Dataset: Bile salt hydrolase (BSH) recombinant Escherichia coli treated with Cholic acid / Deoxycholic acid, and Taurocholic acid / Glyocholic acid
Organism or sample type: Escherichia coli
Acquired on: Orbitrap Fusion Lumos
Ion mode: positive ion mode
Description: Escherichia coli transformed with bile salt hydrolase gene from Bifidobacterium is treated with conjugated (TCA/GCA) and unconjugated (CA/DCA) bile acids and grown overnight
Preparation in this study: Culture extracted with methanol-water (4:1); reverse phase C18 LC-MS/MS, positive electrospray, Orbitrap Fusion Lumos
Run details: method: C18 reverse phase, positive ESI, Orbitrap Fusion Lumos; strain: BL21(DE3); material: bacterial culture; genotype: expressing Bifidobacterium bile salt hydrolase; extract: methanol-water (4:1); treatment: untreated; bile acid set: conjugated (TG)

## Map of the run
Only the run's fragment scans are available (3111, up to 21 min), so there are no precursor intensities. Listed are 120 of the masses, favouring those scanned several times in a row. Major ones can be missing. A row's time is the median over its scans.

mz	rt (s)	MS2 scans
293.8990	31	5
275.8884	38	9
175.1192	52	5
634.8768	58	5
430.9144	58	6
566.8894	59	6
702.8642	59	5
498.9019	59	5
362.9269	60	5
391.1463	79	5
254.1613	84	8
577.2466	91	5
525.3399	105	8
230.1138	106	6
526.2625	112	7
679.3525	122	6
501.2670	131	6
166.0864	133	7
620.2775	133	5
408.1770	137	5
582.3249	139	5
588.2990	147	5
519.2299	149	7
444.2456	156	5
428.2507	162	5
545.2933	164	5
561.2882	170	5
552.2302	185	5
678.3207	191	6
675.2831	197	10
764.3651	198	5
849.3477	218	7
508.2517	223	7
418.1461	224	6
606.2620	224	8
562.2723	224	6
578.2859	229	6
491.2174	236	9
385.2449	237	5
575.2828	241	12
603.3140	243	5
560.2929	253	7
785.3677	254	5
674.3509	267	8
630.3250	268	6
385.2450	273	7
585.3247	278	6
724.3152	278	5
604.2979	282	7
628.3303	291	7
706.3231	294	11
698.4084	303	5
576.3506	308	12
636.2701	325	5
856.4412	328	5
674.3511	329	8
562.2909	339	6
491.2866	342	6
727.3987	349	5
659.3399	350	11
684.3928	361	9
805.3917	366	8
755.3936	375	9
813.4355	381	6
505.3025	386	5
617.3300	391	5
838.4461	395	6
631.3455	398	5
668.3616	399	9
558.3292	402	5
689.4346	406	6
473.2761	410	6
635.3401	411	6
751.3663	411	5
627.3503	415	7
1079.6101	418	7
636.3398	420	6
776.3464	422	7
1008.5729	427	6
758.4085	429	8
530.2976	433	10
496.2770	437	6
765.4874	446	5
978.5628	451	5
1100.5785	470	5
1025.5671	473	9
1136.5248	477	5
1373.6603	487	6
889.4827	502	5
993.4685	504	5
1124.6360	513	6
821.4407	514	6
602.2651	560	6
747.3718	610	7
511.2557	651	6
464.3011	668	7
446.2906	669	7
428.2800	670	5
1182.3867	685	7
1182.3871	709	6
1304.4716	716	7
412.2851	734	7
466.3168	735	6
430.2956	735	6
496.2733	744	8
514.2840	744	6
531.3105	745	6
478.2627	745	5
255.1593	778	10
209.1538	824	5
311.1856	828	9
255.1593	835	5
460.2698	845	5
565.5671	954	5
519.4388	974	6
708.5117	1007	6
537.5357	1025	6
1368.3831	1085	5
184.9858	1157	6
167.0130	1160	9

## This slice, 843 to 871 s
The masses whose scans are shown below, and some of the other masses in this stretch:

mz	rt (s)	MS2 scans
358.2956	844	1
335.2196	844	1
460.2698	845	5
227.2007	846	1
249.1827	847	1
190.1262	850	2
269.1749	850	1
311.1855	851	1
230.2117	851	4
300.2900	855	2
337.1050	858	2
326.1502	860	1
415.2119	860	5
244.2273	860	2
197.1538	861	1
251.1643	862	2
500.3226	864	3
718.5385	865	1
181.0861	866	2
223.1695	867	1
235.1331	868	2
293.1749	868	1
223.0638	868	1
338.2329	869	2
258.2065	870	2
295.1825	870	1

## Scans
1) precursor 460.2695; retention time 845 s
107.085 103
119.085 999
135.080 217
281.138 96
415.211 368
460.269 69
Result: Formula only (level 4): ion C26H38NO6+; adduct uncertain.
Peak assignments: 107.085: C8H11+; 119.085: C9H11+; 135.080: C9H11O+; 281.138: C15H21O5+; 415.211: C24H31O6+ (C2H7N lost); 460.269: precursor

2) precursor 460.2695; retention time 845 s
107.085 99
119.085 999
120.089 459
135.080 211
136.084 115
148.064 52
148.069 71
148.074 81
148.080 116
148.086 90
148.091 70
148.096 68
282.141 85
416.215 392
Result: Fragments with one fitting formula: 135.080 C9H11O+, 119.085 C9H11+, 107.085 C8H11+.

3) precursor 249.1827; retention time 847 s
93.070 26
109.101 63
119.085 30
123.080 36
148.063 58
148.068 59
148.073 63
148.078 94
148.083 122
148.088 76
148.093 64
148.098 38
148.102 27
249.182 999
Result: Ion formula C14H26NaO2+; adduct and structure open. Another ion of the same compound would help confirm this.

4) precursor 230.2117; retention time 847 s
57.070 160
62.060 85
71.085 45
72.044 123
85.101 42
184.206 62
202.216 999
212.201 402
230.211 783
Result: Likely formula C13H27NO2 ([M+H]+, ion C13H28NO2+).
Peak assignments: 57.070: C4H9+; 62.060: C2H8NO+; 71.085: C5H11+; 72.044: C3H6NO+; 85.101: C6H13+; 184.206: C12H26N+ (CH2O2 lost); 202.216: C12H28NO+ (CO lost); 212.201: C13H26NO+ (H2O lost); 230.211: precursor

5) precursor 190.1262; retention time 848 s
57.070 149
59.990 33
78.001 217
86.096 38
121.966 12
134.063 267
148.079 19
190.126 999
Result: Likely formula C9H19NOS ([M+H]+, ion C9H20NOS+).
Peak assignments: 57.070: C4H9+; 59.990: CH2NS+; 78.001: CH4NOS+; 86.096: C5H12N+; 134.063: C5H12NOS+ (C4H8 lost); 190.126: precursor

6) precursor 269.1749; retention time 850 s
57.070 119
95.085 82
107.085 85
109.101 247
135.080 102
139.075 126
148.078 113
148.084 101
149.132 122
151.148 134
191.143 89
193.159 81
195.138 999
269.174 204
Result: Likely formula C15H24O4 ([M+H]+, ion C15H25O4+).
Peak assignments: 57.070: C4H9+; 95.085: C7H11+; 107.085: C8H11+; 109.101: C8H13+; 135.080: C9H11O+; 139.075: C8H11O2+; 149.132: C11H17+; 151.148: C11H19+; 191.143: C13H19O+ (C2H6O3 lost); 193.159: C13H21O+ (C2H4O3 lost); 195.138: C12H19O2+ (C3H6O2 lost); 269.174: precursor

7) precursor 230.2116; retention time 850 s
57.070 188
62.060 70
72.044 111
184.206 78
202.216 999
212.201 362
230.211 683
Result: Likely formula C13H27NO2 ([M+H]+, ion C13H28NO2+).
Peak assignments: 57.070: C4H9+; 62.060: C2H8NO+; 72.044: C3H6NO+; 184.206: C12H26N+ (CH2O2 lost); 202.216: C12H28NO+ (CO lost); 212.201: C13H26NO+ (H2O lost); 230.211: precursor

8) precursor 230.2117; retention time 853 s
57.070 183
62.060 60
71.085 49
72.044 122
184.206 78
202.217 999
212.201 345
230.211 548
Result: Likely formula C13H27NO2 ([M+H]+, ion C13H28NO2+).
Peak assignments: 57.070: C4H9+; 62.060: C2H8NO+; 71.085: C5H11+; 72.044: C3H6NO+; 184.206: C12H26N+ (CH2O2 lost); 202.217: C12H28NO+ (CO lost); 212.201: C13H26NO+ (H2O lost); 230.211: precursor

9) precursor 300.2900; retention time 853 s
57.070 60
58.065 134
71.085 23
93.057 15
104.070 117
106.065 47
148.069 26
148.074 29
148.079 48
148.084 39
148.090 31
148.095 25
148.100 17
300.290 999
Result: Ion formula C18H38NO2+; adduct and structure open.
Peak assignments: 57.070: C4H9+; 58.065: C3H8N+; 71.085: C5H11+; 104.070: C4H10NO2+; 300.290: precursor

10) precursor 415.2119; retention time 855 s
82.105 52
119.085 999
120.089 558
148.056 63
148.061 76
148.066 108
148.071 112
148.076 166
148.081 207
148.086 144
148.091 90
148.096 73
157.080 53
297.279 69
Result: Likely formula C24H30O6 ([M+H]+, ion C24H31O6+). Much of the strong signal is not assigned to this ion.

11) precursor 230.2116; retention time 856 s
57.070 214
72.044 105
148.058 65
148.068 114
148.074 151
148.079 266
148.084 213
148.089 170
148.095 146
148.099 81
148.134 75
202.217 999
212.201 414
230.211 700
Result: Ion formula probably C13H28NO2+. This spectrum alone may not be enough to confirm it.
Peak assignments: 57.070: C4H9+; 72.044: C3H6NO+; 202.217: C12H28NO+ (CO lost); 212.201: C13H26NO+ (H2O lost); 230.211: precursor

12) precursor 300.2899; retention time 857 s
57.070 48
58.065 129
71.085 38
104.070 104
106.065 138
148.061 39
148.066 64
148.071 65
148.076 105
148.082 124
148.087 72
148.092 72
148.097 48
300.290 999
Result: Ion formula C18H38NO2+; adduct and structure open. A better scan would help confirm this.

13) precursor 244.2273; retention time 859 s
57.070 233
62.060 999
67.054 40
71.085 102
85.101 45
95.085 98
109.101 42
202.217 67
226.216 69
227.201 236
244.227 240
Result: Neutral formula C14H29NO2 ([M+H]+); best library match N-lauroylethanolamine, SMILES O=C(CCCCCCCCCCC)NCCO. Lipid shorthand: NAE 12:0. Branching and double-bond position are not determined by this spectrum. Compound class: Organonitrogen compounds.
Peak assignments: 57.070: C4H9+; 62.060: C2H8NO+; 67.054: C5H7+; 71.085: C5H11+; 95.085: C7H11+; 109.101: C8H13+; 226.216: C14H28NO+ (H2O lost); 227.201: C14H27O2+ (NH3 lost); 244.227: precursor

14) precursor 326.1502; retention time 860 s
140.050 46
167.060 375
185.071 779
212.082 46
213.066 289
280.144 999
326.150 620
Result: Likely formula C18H19N3O3 ([M+H]+, ion C18H20N3O3+).
Ranked candidates for C18H19N3O3 [M+H]+: CCC(C)C(NC(=O)c1cc2c(cn1)[nH]c1ccccc12)C(=O)O (0.05); CC(C)CC(NC(=O)c1nccc2c1[nH]c1ccccc12)C(=O)O (in silico) (0.04); CC(C)CC(NC(=O)c1cc2c(cn1)[nH]c1ccccc12)C(=O)O (0.03); none of these (0.88)
Peak assignments: 140.050: C10H6N+; 167.060: C11H7N2+; 185.071: C11H9N2O+; 212.082: C12H10N3O+; 213.066: C12H9N2O2+; 280.144: C17H18N3O+ (CH2O2 lost); 326.150: precursor

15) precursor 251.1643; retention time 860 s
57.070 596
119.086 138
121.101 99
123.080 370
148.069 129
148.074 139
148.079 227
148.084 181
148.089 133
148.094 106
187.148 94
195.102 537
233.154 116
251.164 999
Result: Likely formula C15H22O3 ([M+H]+, ion C15H23O3+).
Ranked candidates for C15H22O3 [M+H]+: 3,5-Di-Tert-Butyl-4-Hydroxybenzoic Acid, CC(C)(C)c1cc(C(=O)O)cc(C(C)(C)C)c1O (0.27); none of these (0.73)
Peak assignments: 57.070: C4H9+; 119.086: C9H11+; 121.101: C9H13+; 123.080: C8H11O+; 187.148: C14H19+ (CH2O2 + H2O lost); 195.102: C11H15O3+ (C4H8 lost); 233.154: C15H21O2+ (H2O lost); 251.164: precursor

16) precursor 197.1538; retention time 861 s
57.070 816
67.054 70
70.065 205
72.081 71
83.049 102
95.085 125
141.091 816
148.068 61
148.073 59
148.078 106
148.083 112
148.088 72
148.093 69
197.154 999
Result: Mass differences fit C4H8 to 141.091. Fragments with one fitting formula: 141.091 C8H13O2+, 95.085 C7H11+, 83.049 C5H7O+, 67.054 C5H7+, 57.070 C4H9+.

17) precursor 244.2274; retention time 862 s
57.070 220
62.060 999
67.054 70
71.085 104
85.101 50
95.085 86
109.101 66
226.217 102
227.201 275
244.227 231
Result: N-lauroylethanolamine, C14H29NO2, [M+H]+, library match (level 2). SMILES CCCCCCCCCCCC(=O)NCCO Branching and double-bond position are not determined by this spectrum. Belongs to Organonitrogen compounds.
Peak assignments: 57.070: C4H9+; 62.060: C2H8NO+; 67.054: C5H7+; 71.085: C5H11+; 95.085: C7H11+; 109.101: C8H13+; 226.217: C14H28NO+ (H2O lost); 227.201: C14H27O2+ (NH3 lost); 244.227: precursor

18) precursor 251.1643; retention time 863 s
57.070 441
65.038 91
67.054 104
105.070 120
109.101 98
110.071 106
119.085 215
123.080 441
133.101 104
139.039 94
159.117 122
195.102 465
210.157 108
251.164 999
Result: Likely formula C15H22O3 ([M+H]+, ion C15H23O3+).
Ranked candidates for C15H22O3 [M+H]+: 3,5-Di-Tert-Butyl-4-Hydroxybenzoic Acid, CC(C)(C)c1cc(C(=O)O)cc(C(C)(C)C)c1O (0.31); 4,6-ditert-butyl-1,3-benzodioxol-5-ol, CC(C)(C)c1cc2c(c(C(C)(C)C)c1O)OCO2 (0.04); none of these (0.65)
Peak assignments: 57.070: C4H9+; 65.038: C5H5+; 67.054: C5H7+; 105.070: C8H9+; 109.101: C8H13+; 119.085: C9H11+; 123.080: C8H11O+; 133.101: C10H13+; 139.039: C7H7O3+; 159.117: C12H15+ (C3H8O3 lost); 195.102: C11H15O3+ (C4H8 lost); 251.164: precursor

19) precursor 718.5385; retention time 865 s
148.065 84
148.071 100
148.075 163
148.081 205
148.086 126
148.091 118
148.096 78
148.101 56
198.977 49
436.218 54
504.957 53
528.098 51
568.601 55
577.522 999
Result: [M+H]+ of PE 34:1, C39H76NO8P (rule-based lipid annotation). Sum composition; the individual chains are not resolved.

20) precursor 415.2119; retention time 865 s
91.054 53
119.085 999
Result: Ion formula C24H31O6+; adduct and structure open.
Ranked candidates: Schizandrin, COc1cc2c(c(OC)c1OC)-c1c(cc(OC)c(OC)c1OC)CC(C)(O)C(C)C2 as [M+H-H2O]+ (0.19); CCc1ccc(C2OC3COC(c4ccc(CC)cc4)OC3C(C(O)CO)O2)cc1 as [M+H]+ (0.04); none of these (0.77)
Peak assignments: 91.054: C7H7+; 119.085: C9H11+

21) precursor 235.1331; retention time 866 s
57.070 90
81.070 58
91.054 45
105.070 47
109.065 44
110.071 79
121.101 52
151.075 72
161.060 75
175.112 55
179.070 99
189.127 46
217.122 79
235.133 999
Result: Ion formula C14H19O3+; adduct and structure open.
Peak assignments: 57.070: C4H9+; 81.070: C6H9+; 91.054: C7H7+; 105.070: C8H9+; 109.065: C7H9O+; 121.101: C9H13+; 151.075: C9H11O2+ (C5H8O lost); 161.060: C10H9O2+ (C4H10O lost); 175.112: C12H15O+ (C2H4O2 lost); 179.070: C10H11O3+ (C4H8 lost); 189.127: C13H17O+ (CH2O2 lost); 217.122: C14H17O2+ (H2O lost); 235.133: precursor

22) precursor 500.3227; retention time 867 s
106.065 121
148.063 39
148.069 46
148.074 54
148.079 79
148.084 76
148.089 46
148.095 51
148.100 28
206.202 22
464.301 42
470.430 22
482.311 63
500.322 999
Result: Mass differences fit H2O to 482.311, 2 H2O to 464.301. Fragments with one fitting formula: 106.065 C7H8N+.

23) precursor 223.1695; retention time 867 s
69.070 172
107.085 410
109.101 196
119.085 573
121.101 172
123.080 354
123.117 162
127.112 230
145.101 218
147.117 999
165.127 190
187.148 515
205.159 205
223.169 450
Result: Likely formula C14H22O2 ([M+H]+, ion C14H23O2+).
Peak assignments: 69.070: C5H9+; 107.085: C8H11+; 109.101: C8H13+; 119.085: C9H11+; 121.101: C9H13+; 123.080: C8H11O+; 123.117: C9H15+; 127.112: C8H15O+ (C6H8O lost); 145.101: C11H13+; 147.117: C11H15+ (C3H8O2 lost); 165.127: C11H17O+ (C3H6O lost); 187.148: C14H19+ (2 H2O lost); 205.159: C14H21O+ (H2O lost); 223.169: precursor

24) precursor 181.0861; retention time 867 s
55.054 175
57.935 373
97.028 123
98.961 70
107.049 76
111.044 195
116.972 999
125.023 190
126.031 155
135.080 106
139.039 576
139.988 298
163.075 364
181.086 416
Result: Likely formula C10H12O3 ([M+H]+, ion C10H13O3+).
Peak assignments: 55.054: C4H7+; 97.028: C5H5O2+ (C5H8O lost); 107.049: C7H7O+ (C3H6O2 lost); 111.044: C6H7O2+ (C4H6O lost); 125.023: C6H5O3+ (C4H8 lost); 126.031: C6H6O3+•; 135.080: C9H11O+ (CH2O2 lost); 139.039: C7H7O3+ (C3H6 lost); 163.075: C10H11O2+ (H2O lost); 181.086: precursor

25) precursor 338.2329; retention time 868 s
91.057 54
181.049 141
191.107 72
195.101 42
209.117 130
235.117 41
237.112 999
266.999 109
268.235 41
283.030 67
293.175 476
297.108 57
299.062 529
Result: Ion formula probably C19H32NO4+.
Peak assignments: 181.049: C9H9O4+; 191.107: C12H15O2+; 195.101: C11H15O3+; 209.117: C12H17O3+; 237.112: C13H17O4+; 293.175: C17H25O4+ (C2H7N lost)

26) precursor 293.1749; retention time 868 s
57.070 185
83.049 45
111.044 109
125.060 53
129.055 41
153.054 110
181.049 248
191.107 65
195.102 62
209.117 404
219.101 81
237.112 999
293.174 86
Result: Likely formula C17H24O4 ([M+H]+, ion C17H25O4+).
Peak assignments: 57.070: C4H9+; 83.049: C5H7O+; 111.044: C6H7O2+; 125.060: C7H9O2+; 129.055: C6H9O3+; 153.054: C8H9O3+; 181.049: C9H9O4+; 191.107: C12H15O2+; 195.102: C11H15O3+ (C6H10O lost); 209.117: C12H17O3+ (C5H8O lost); 219.101: C13H15O3+ (C4H10O lost); 237.112: C13H17O4+ (C4H8 lost); 293.174: precursor

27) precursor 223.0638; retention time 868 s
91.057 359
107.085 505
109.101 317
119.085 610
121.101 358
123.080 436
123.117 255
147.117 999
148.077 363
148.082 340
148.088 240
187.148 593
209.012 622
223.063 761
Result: Fragments with one fitting formula: 119.085 C9H11+, 107.085 C8H11+.

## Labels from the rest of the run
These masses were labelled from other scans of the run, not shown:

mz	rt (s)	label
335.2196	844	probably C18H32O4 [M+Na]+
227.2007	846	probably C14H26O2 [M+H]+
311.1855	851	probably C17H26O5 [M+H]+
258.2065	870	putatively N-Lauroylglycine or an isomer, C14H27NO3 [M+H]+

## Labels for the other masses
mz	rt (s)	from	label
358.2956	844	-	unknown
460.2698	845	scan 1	C26H38NO6+
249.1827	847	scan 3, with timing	probably [M+Na]+ of the molecule that gives 227.2007 (C14H26O2)
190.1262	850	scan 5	probably C9H19NOS [M+H]+
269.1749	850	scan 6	probably C15H24O4 [M+H]+
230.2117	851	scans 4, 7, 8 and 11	probably C13H27NO2 [M+H]+
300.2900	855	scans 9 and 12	C18H38NO2+
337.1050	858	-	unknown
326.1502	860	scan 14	probably C18H19N3O3 [M+H]+
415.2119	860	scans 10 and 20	probably C24H30O6 [M+H]+ (the spectrum may be mixed)
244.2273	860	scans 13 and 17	putatively N-lauroylethanolamine or an isomer, C14H29NO2 [M+H]+
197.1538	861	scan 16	unknown
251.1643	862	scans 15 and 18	probably C15H22O3 [M+H]+
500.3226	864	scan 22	unknown
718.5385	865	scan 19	PE 34:1, C39H76NO8P [M+H]+
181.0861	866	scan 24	probably C10H12O3 [M+H]+
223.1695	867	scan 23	probably C14H22O2 [M+H]+
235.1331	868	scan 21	C14H19O3+
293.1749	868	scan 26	probably C17H24O4 [M+H]+
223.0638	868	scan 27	unknown
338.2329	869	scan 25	tentatively C19H32NO4+
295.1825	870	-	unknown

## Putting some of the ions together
- At 846 s, 2 masses probably come from one molecule, C14H26O2: 227.2007 [M+H]+ and 249.1827 [M+Na]+.